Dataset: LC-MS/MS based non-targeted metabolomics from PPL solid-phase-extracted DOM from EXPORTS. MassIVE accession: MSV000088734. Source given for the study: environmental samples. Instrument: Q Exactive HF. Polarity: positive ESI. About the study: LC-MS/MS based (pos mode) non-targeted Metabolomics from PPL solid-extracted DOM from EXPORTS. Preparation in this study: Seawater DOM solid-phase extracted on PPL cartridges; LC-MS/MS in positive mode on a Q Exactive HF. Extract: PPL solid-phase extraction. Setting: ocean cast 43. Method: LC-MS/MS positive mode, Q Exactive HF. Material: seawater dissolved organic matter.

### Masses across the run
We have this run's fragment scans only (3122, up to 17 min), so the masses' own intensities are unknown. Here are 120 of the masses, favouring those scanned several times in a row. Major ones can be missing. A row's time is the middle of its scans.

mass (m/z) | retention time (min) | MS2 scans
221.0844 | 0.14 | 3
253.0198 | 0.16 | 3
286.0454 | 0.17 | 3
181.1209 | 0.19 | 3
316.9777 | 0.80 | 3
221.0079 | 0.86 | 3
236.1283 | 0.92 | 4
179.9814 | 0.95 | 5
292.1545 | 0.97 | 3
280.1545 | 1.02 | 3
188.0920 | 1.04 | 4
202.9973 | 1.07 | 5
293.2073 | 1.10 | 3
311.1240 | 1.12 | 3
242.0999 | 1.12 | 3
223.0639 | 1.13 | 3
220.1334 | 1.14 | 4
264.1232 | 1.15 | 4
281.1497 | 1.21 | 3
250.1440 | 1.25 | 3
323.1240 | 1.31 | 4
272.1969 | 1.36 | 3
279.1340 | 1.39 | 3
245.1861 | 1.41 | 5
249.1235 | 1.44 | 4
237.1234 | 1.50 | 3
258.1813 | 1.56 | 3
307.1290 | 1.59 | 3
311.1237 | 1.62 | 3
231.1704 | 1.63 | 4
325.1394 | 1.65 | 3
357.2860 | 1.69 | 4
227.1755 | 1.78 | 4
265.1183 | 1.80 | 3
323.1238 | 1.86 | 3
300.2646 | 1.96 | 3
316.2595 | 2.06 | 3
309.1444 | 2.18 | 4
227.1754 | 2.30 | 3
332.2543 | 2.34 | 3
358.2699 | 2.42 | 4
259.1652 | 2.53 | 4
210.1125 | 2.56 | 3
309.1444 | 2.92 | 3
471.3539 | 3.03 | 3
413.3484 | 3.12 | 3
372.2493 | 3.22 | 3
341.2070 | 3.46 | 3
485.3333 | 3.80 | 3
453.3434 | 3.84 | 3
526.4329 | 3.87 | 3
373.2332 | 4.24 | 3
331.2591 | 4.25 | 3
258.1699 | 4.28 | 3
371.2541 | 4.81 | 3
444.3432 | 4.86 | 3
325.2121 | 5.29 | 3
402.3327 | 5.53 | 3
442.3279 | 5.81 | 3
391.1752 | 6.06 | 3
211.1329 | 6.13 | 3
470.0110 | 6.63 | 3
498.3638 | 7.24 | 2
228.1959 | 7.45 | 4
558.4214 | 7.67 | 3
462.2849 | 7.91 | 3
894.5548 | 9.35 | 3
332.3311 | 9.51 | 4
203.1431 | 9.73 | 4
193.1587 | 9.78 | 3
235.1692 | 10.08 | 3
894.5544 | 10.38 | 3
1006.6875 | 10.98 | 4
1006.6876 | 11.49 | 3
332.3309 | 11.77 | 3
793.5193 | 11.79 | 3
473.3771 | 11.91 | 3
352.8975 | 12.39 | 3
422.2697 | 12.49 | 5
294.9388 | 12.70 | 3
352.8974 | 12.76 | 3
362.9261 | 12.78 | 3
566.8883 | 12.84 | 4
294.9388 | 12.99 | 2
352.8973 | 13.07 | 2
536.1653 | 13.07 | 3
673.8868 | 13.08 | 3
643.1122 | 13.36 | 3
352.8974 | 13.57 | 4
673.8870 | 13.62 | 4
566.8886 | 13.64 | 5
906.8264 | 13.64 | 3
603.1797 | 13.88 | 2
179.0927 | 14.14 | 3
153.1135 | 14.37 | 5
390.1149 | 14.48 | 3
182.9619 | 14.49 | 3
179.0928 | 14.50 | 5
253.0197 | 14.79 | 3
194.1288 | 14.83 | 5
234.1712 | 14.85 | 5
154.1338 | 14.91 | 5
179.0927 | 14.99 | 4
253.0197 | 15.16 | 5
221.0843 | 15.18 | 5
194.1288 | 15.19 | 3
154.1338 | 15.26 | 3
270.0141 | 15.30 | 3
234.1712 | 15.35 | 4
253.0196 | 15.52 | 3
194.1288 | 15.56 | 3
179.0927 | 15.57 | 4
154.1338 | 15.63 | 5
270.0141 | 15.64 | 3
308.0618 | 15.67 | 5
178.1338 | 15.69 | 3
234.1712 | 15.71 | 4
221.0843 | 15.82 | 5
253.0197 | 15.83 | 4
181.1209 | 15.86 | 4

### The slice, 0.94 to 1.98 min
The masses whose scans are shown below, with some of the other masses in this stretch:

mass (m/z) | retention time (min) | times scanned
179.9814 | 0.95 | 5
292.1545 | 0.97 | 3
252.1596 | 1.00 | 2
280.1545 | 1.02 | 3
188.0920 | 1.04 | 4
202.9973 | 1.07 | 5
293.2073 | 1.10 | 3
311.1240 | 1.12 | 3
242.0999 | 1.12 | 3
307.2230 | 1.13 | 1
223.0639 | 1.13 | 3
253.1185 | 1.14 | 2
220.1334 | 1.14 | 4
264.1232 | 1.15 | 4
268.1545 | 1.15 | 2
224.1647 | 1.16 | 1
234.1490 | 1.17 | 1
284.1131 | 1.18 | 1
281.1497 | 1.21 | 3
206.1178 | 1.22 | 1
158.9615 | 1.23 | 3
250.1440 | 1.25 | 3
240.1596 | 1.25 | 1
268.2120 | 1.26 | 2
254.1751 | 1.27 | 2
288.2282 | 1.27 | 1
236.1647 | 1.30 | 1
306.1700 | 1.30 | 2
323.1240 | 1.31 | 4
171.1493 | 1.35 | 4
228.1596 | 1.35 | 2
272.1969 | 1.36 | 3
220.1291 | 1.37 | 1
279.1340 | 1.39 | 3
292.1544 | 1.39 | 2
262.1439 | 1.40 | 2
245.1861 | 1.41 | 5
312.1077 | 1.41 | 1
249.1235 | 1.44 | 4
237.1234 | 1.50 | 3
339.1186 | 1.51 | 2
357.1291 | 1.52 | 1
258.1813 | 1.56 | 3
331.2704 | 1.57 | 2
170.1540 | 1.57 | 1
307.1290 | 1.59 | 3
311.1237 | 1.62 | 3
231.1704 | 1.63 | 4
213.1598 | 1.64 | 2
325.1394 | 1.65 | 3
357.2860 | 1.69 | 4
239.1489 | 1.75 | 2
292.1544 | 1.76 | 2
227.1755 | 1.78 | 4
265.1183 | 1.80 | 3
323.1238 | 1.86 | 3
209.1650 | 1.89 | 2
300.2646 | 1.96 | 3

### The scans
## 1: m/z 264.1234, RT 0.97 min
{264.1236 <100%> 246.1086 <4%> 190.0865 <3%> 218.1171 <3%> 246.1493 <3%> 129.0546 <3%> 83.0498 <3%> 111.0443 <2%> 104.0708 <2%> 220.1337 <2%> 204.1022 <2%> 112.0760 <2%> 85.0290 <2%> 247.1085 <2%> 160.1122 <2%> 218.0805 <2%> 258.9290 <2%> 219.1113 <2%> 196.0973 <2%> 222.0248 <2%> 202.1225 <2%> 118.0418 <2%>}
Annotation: Ion formula C14H18NO4+; adduct and structure open. A better scan would help confirm this.
Fragment ions: 264.1236: precursor | 220.1337: C13H18NO2+ (CO2 lost) | 204.1022: C12H14NO2+ (C2H4O2 lost) | 202.1225: C13H16NO+ (CH2O3 lost) | 196.0973: C10H14NO3+ (C4H4O lost) | 190.0865: C11H12NO2+ (C3H6O2 lost) | 160.1122: C11H14N+ | 129.0546: C6H9O3+ | 118.0418: C8H6O+• | 112.0760: C6H10NO+ | 111.0443: C6H7O2+ | 104.0708: C4H10NO2+ | 85.0290: C4H5O2+ | 83.0498: C5H7O+

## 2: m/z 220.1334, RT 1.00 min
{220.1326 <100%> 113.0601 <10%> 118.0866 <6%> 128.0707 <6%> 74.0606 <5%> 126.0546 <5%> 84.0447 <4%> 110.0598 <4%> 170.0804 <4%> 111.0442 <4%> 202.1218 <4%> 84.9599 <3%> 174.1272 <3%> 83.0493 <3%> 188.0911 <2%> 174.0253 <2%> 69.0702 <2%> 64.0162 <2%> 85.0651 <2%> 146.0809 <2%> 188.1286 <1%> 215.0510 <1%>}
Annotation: Ion formula probably C13H18NO2+.
Fragment ions: 220.1326: precursor | 128.0707: C6H10NO2+ (C7H8 lost) | 126.0546: C6H8NO2+ (C7H10 lost) | 118.0866: C5H12NO2+ | 113.0601: C6H9O2+ | 111.0442: C6H7O2+ | 110.0598: C6H8NO+ | 85.0651: C5H9O+ | 84.0447: C4H6NO+ | 83.0493: C5H7O+ | 74.0606: C3H8NO+ | 69.0702: C5H9+

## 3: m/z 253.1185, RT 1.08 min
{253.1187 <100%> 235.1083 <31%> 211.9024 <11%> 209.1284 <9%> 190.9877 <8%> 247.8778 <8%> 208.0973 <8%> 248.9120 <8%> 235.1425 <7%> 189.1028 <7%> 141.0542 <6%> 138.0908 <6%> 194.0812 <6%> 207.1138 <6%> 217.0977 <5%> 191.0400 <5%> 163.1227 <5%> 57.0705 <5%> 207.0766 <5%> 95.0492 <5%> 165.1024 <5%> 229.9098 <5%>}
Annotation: Likely formula C12H16N2O4 ([M+H]+, ion C12H17N2O4+).
Fragment ions: 253.1187: precursor | 235.1083: C12H15N2O3+ (H2O lost) | 217.0977: C12H13N2O2+ (2 H2O lost) | 209.1284: C11H17N2O2+ (CO2 lost) | 208.0973: C11H14NO3+ (CH3NO lost) | 207.1138: C11H15N2O2+ (CH2O2 lost) | 207.0766: C10H11N2O3+ (C2H6O lost) | 194.0812: C10H12NO3+ (C2H5NO lost) | 189.1028: C11H13N2O+ (CH2O2 + H2O lost) | 165.1024: C9H13N2O+ (C3H4O3 lost) | 163.1227: C10H15N2+ (C2H2O4 lost) | 141.0542: C7H9O3+ | 138.0908: C8H12NO+ | 95.0492: C6H7O+ | 57.0705: C4H9+

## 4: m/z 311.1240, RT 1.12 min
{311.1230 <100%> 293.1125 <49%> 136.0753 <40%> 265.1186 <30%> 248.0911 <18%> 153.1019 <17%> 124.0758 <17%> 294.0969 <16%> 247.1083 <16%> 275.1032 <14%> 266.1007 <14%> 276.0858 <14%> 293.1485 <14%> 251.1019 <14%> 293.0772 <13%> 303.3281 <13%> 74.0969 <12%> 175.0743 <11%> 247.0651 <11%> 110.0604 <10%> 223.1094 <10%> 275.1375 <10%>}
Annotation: Ion formula C14H19N2O6+; adduct and structure open. A better scan would help confirm this.

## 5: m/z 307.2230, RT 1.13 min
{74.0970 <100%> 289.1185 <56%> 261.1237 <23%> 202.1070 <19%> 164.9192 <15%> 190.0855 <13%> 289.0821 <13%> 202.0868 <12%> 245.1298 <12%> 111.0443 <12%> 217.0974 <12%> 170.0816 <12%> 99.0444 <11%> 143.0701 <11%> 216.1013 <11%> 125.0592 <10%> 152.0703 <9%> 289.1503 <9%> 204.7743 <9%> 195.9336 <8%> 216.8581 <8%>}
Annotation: Small ions: 99.0444 C5H7O2+, 74.0970 C4H12N+.

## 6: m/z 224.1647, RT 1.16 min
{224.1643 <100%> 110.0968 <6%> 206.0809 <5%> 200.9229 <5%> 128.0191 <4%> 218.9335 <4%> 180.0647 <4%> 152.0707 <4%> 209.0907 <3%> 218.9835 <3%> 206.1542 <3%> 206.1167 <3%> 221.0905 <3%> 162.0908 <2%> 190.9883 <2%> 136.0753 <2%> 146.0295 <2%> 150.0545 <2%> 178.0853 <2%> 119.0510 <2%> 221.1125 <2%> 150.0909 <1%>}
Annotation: Ion formula probably C13H22NO2+.

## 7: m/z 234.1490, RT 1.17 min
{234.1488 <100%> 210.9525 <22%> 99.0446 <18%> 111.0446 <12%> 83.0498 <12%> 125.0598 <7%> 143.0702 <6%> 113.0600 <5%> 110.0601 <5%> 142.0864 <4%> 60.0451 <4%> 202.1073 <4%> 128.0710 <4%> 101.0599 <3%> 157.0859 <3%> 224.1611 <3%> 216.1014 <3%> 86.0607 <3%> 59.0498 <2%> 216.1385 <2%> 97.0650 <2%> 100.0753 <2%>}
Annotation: Ion formula probably C14H20NO2+.
Fragment ions: 234.1488: precursor | 216.1385: C14H18NO+ (H2O lost) | 142.0864: C7H12NO2+ (C7H8 lost) | 128.0710: C6H10NO2+ | 125.0598: C7H9O2+ | 113.0600: C6H9O2+ | 111.0446: C6H7O2+ | 110.0601: C6H8NO+ | 101.0599: C5H9O2+ | 100.0753: C5H10NO+ | 99.0446: C5H7O2+ | 97.0650: C6H9O+ | 86.0607: C4H8NO+ | 83.0498: C5H7O+ | 60.0451: C2H6NO+ | 59.0498: C3H7O+

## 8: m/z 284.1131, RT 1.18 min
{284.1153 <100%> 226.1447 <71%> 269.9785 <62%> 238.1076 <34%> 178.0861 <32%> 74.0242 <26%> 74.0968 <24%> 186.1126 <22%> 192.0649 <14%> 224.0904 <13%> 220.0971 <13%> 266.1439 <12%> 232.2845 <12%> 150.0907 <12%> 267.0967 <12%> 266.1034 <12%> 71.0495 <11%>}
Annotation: Ion formula probably C13H18NO6+. A better scan would help confirm this.

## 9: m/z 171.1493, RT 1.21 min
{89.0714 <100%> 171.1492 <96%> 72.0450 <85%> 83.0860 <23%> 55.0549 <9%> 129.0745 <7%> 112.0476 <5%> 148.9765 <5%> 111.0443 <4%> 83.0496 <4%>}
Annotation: Likely formula C9H18N2O ([M+H]+, ion C9H19N2O+).
Fragment ions: 171.1492: precursor | 89.0714: C3H9N2O+ (C6H10 lost) | 83.0860: C6H11+ (C3H8N2O lost) | 83.0496: C5H7O+ (C4H12N2 lost) | 72.0450: C3H6NO+ (C6H13N lost) | 55.0549: C4H7+
Possible structures for C9H18N2O [M+H]+ (probability): 3-Cyclohexyl-1,1-dimethylurea, CN(C)C(=O)NC1CCCCC1 14% | other 86%

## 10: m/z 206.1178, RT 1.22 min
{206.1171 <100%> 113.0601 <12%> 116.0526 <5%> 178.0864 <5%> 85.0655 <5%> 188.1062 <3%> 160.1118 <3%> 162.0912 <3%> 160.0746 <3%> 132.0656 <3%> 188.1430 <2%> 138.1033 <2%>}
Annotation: [M+H]+ of C12H15NO2; best candidate, uncertain: 5-oxo-N-phenylhexanamide, CC(=O)CCCC(=O)Nc1ccccc1.
Fragment ions: 206.1171: precursor | 178.0864: C10H12NO2+ (C2H4 lost) | 162.0912: C10H12NO+ (C2H4O lost) | 160.1118: C11H14N+ (CH2O2 lost) | 113.0601: C6H9O2+ (C6H7N lost) | 85.0655: C5H9O+
Possible structures for C12H15NO2 [M+H]+ (probability): 5-oxo-N-phenylhexanamide, CC(=O)CCCC(=O)Nc1ccccc1 61% | other 39%

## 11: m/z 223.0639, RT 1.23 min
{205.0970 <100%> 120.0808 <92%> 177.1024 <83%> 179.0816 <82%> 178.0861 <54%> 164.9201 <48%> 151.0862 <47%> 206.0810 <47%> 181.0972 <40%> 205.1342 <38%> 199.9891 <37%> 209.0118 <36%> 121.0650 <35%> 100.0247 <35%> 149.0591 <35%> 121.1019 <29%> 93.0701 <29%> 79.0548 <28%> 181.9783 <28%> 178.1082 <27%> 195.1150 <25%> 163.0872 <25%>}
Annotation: Small ions: 121.0650 C8H9O+, 120.0808 C8H10N+, 93.0701 C7H9+, 79.0548 C6H7+. Commonly read as 120.0808 (phenylalanine immonium), though other structures fit.

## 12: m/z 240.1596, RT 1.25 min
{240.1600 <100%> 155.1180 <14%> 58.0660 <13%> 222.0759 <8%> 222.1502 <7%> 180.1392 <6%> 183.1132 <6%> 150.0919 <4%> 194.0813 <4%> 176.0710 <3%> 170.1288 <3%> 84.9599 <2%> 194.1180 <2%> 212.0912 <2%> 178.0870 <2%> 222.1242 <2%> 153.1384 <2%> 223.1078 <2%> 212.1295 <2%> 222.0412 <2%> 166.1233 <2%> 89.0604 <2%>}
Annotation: Ion formula C13H22NO3+; adduct and structure open.

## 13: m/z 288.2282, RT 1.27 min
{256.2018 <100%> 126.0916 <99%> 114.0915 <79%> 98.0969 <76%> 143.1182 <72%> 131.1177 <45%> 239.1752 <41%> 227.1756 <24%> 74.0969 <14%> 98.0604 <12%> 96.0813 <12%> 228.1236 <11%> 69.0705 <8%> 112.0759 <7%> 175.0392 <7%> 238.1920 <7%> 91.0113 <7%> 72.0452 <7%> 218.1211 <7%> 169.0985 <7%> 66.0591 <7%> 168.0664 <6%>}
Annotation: Neutral losses: CH4O to 256.2018. Small ions: 143.1182 C7H15N2O+, 126.0916 C7H12NO+, 114.0915 C6H12NO+, 112.0759 C6H10NO+, 98.0969 C6H12N+, 98.0604 C5H8NO+, 96.0813 C6H10N+, 74.0969 C4H12N+, 69.0705 C5H9+.

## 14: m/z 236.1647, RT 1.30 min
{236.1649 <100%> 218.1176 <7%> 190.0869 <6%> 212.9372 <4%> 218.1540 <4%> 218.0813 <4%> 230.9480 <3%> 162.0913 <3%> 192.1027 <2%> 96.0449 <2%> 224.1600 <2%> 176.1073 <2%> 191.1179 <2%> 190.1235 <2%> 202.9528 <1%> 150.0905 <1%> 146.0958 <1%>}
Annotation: Ion formula C14H22NO2+; adduct and structure open. A better scan would help confirm this.

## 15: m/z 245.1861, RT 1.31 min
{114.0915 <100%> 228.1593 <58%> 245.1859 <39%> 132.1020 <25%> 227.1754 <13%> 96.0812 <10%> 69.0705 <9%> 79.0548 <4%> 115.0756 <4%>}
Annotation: [M+H]+ of C12H24N2O3, probably N-(6-aminohexanoyl)-6-aminohexanoic acid, NCCCCCC(=O)NCCCCCC(=O)O.
Fragment ions: 245.1859: precursor | 228.1593: C12H22NO3+ (NH3 lost) | 227.1754: C12H23N2O2+ (H2O lost) | 132.1020: C6H14NO2+ (piece *NCCCCCC(=O)O) | 115.0756: C6H11O2+ (piece *CCCCCC(=O)O) | 114.0915: C6H12NO+ (piece *C(=O)CCCCCN) | 96.0812: C6H10N+ | 79.0548: C6H7+ | 69.0705: C5H9+
Possible structures for C12H24N2O3 [M+H]+ (probability): N-(6-aminohexanoyl)-6-aminohexanoic acid, NCCCCCC(=O)NCCCCCC(=O)O 74% | other 26%

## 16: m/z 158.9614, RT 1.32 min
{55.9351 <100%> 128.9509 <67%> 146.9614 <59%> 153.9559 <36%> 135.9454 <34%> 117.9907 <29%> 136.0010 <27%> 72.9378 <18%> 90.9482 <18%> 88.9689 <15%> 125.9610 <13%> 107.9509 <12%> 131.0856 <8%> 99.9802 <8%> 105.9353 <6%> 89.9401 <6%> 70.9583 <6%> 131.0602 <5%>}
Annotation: Reads as salt cluster ion.

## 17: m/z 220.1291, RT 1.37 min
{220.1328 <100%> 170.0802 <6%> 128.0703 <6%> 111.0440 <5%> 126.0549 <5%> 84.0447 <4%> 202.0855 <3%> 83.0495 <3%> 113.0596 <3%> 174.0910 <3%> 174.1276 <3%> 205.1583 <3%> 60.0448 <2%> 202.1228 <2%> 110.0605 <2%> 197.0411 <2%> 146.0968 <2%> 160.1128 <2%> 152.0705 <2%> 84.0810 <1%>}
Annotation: Small ions: 111.0440 C6H7O2+, 84.0810 C5H10N+, 84.0447 C4H6NO+, 83.0495 C5H7O+, 60.0448 C2H6NO+. Commonly read as 84.0810 (lysine or pipecolate immonium), 84.0447 (glutamate or glutamine fragment), though other structures fit.

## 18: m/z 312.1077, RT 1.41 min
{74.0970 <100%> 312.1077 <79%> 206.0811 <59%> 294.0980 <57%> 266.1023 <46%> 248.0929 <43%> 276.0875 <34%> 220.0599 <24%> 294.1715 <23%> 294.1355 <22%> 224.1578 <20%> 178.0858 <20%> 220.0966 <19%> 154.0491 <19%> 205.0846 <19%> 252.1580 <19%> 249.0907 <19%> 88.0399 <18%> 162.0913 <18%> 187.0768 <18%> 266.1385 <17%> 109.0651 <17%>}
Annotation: Likely formula C14H17NO7 ([M+H]+, ion C14H18NO7+).
Fragment ions: 312.1077: precursor | 294.0980: C14H16NO6+ (H2O lost) | 276.0875: C14H14NO5+ (2 H2O lost) | 266.1023: C13H16NO5+ (CH2O2 lost) | 248.0929: C13H14NO4+ (CH2O2 + H2O lost) | 206.0811: C11H12NO3+ | 187.0768: C12H11O2+ | 162.0913: C10H12NO+ | 109.0651: C7H9O+ | 88.0399: C3H6NO2+ | 74.0970: C4H12N+

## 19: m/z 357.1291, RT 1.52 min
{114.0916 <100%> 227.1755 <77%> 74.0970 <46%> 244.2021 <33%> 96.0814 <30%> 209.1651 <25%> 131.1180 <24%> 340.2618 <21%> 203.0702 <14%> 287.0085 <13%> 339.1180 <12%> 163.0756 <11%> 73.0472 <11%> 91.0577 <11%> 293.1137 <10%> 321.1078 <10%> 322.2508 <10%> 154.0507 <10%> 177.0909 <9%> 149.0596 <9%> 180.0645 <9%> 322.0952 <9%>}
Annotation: Ion formula probably C15H21N2O8+. Another ion of the same compound would help confirm this.
Fragment ions: 293.1137: C14H17N2O5+ (CH2O2 + H2O lost) | 203.0702: C12H11O3+ | 177.0909: C11H13O2+ | 163.0756: C10H11O2+ | 154.0507: C7H8NO3+ | 149.0596: C9H9O2+ | 131.1180: C6H15N2O+ | 114.0916: C6H12NO+ | 96.0814: C6H10N+ | 74.0970: C4H12N+

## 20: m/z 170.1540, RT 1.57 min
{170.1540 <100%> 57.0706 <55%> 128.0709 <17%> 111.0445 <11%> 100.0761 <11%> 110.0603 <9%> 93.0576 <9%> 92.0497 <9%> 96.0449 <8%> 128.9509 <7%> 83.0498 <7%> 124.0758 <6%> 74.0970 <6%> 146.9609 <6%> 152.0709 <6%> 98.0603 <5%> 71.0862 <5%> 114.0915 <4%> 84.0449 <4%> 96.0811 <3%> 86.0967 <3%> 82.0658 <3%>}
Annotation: Ion formula C10H20NO+; adduct and structure open.

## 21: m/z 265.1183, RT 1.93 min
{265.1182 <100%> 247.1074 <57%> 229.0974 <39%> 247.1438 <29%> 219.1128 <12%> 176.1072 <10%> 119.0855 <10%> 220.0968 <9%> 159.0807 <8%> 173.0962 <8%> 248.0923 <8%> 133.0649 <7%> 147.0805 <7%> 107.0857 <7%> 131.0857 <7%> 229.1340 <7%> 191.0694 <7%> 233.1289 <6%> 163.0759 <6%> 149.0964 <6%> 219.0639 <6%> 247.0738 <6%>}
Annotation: Ion formula C13H17N2O4+; adduct and structure open.
Fragment ions: 265.1182: precursor | 248.0923: C13H14NO4+ (NH3 lost) | 229.0974: C13H13N2O2+ (2 H2O lost) | 220.0968: C12H14NO3+ (CH3NO lost) | 219.1128: C12H15N2O2+ (CH2O2 lost) | 176.1072: C11H14NO+ (C2H3NO3 lost) | 173.0962: C12H13O+ (CH4N2O3 lost) | 163.0759: C10H11O2+ | 159.0807: C11H11O+ | 149.0964: C10H13O+ | 147.0805: C10H11O+ | 133.0649: C9H9O+ | 131.0857: C10H11+ | 119.0855: C9H11+ | 107.0857: C8H11+

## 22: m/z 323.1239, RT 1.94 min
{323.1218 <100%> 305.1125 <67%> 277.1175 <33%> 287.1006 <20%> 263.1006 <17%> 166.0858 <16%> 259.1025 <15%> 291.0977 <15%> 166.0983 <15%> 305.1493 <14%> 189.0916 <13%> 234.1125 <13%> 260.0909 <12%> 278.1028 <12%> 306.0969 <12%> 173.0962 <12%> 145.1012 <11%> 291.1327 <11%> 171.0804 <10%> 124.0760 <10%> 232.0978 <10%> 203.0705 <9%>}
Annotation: Neutral losses: CH4O to 291.0977, CH3NO to 278.1028. Small ions: 173.0962 C12H13O+, 166.0983 C8H12N3O+, 124.0760 C7H10NO+.

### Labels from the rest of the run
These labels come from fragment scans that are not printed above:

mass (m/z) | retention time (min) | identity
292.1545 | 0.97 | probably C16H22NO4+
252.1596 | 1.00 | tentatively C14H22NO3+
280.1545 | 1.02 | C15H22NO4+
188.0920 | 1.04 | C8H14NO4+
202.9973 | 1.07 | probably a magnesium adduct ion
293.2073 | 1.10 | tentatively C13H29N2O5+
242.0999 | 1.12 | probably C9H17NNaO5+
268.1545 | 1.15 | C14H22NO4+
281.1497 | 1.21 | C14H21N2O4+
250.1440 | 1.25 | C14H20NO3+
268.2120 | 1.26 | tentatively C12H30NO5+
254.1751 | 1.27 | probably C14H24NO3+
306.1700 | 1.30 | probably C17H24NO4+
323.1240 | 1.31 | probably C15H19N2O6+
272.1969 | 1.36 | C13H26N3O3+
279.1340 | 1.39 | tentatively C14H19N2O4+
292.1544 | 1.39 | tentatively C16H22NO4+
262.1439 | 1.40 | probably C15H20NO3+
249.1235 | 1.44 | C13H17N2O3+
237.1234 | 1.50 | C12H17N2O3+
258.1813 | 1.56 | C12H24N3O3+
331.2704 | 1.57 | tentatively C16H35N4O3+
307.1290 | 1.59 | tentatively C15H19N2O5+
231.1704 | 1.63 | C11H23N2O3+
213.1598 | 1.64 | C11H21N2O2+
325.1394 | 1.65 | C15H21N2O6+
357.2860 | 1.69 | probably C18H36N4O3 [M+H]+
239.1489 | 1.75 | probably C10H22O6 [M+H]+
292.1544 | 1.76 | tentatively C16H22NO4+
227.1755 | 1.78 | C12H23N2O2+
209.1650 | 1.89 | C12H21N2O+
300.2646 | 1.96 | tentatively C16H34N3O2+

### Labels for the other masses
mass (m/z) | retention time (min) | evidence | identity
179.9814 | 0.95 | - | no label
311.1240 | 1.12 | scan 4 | probably C14H19N2O6+
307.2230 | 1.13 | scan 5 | no label
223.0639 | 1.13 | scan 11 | no label
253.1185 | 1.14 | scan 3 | probably C12H16N2O4 [M+H]+
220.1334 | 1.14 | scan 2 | tentatively C13H18NO2+
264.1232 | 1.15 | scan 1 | probably C14H18NO4+
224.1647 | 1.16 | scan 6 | tentatively C13H22NO2+
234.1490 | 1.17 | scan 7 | tentatively C14H20NO2+
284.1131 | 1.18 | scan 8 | tentatively C13H18NO6+
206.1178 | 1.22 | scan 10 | tentatively 5-oxo-N-phenylhexanamide, C12H15NO2 [M+H]+
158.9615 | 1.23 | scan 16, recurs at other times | probably a salt cluster ion (perhaps background, or a peak's tail)
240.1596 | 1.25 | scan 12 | probably C13H22NO3+
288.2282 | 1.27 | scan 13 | no label
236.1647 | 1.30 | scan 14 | probably C14H22NO2+
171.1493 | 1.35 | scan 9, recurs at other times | probably C9H18N2O [M+H]+ (perhaps background, or a peak's tail)
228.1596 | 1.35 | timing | probably [M+H-NH3]+ of the molecule that gives 245.1861 (likely N-(6-aminohexanoyl)-6-aminohexanoic acid), usually a lab contaminant
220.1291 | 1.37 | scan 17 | no label
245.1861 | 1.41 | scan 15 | likely N-(6-aminohexanoyl)-6-aminohexanoic acid, C12H24N2O3 [M+H]+, usually a lab contaminant
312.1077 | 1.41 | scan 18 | probably C14H17NO7 [M+H]+
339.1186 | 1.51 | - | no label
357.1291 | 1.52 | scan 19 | tentatively C15H21N2O8+
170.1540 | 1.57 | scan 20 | probably C10H20NO+
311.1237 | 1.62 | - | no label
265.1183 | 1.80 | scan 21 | C13H17N2O4+
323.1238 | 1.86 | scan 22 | no label

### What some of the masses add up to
- At 1.41 min, 2 masses probably come from one molecule, likely N-(6-aminohexanoyl)-6-aminohexanoic acid (C12H24N2O3), usually a lab contaminant: 245.1861 [M+H]+ and 228.1596 [M+H-NH3]+.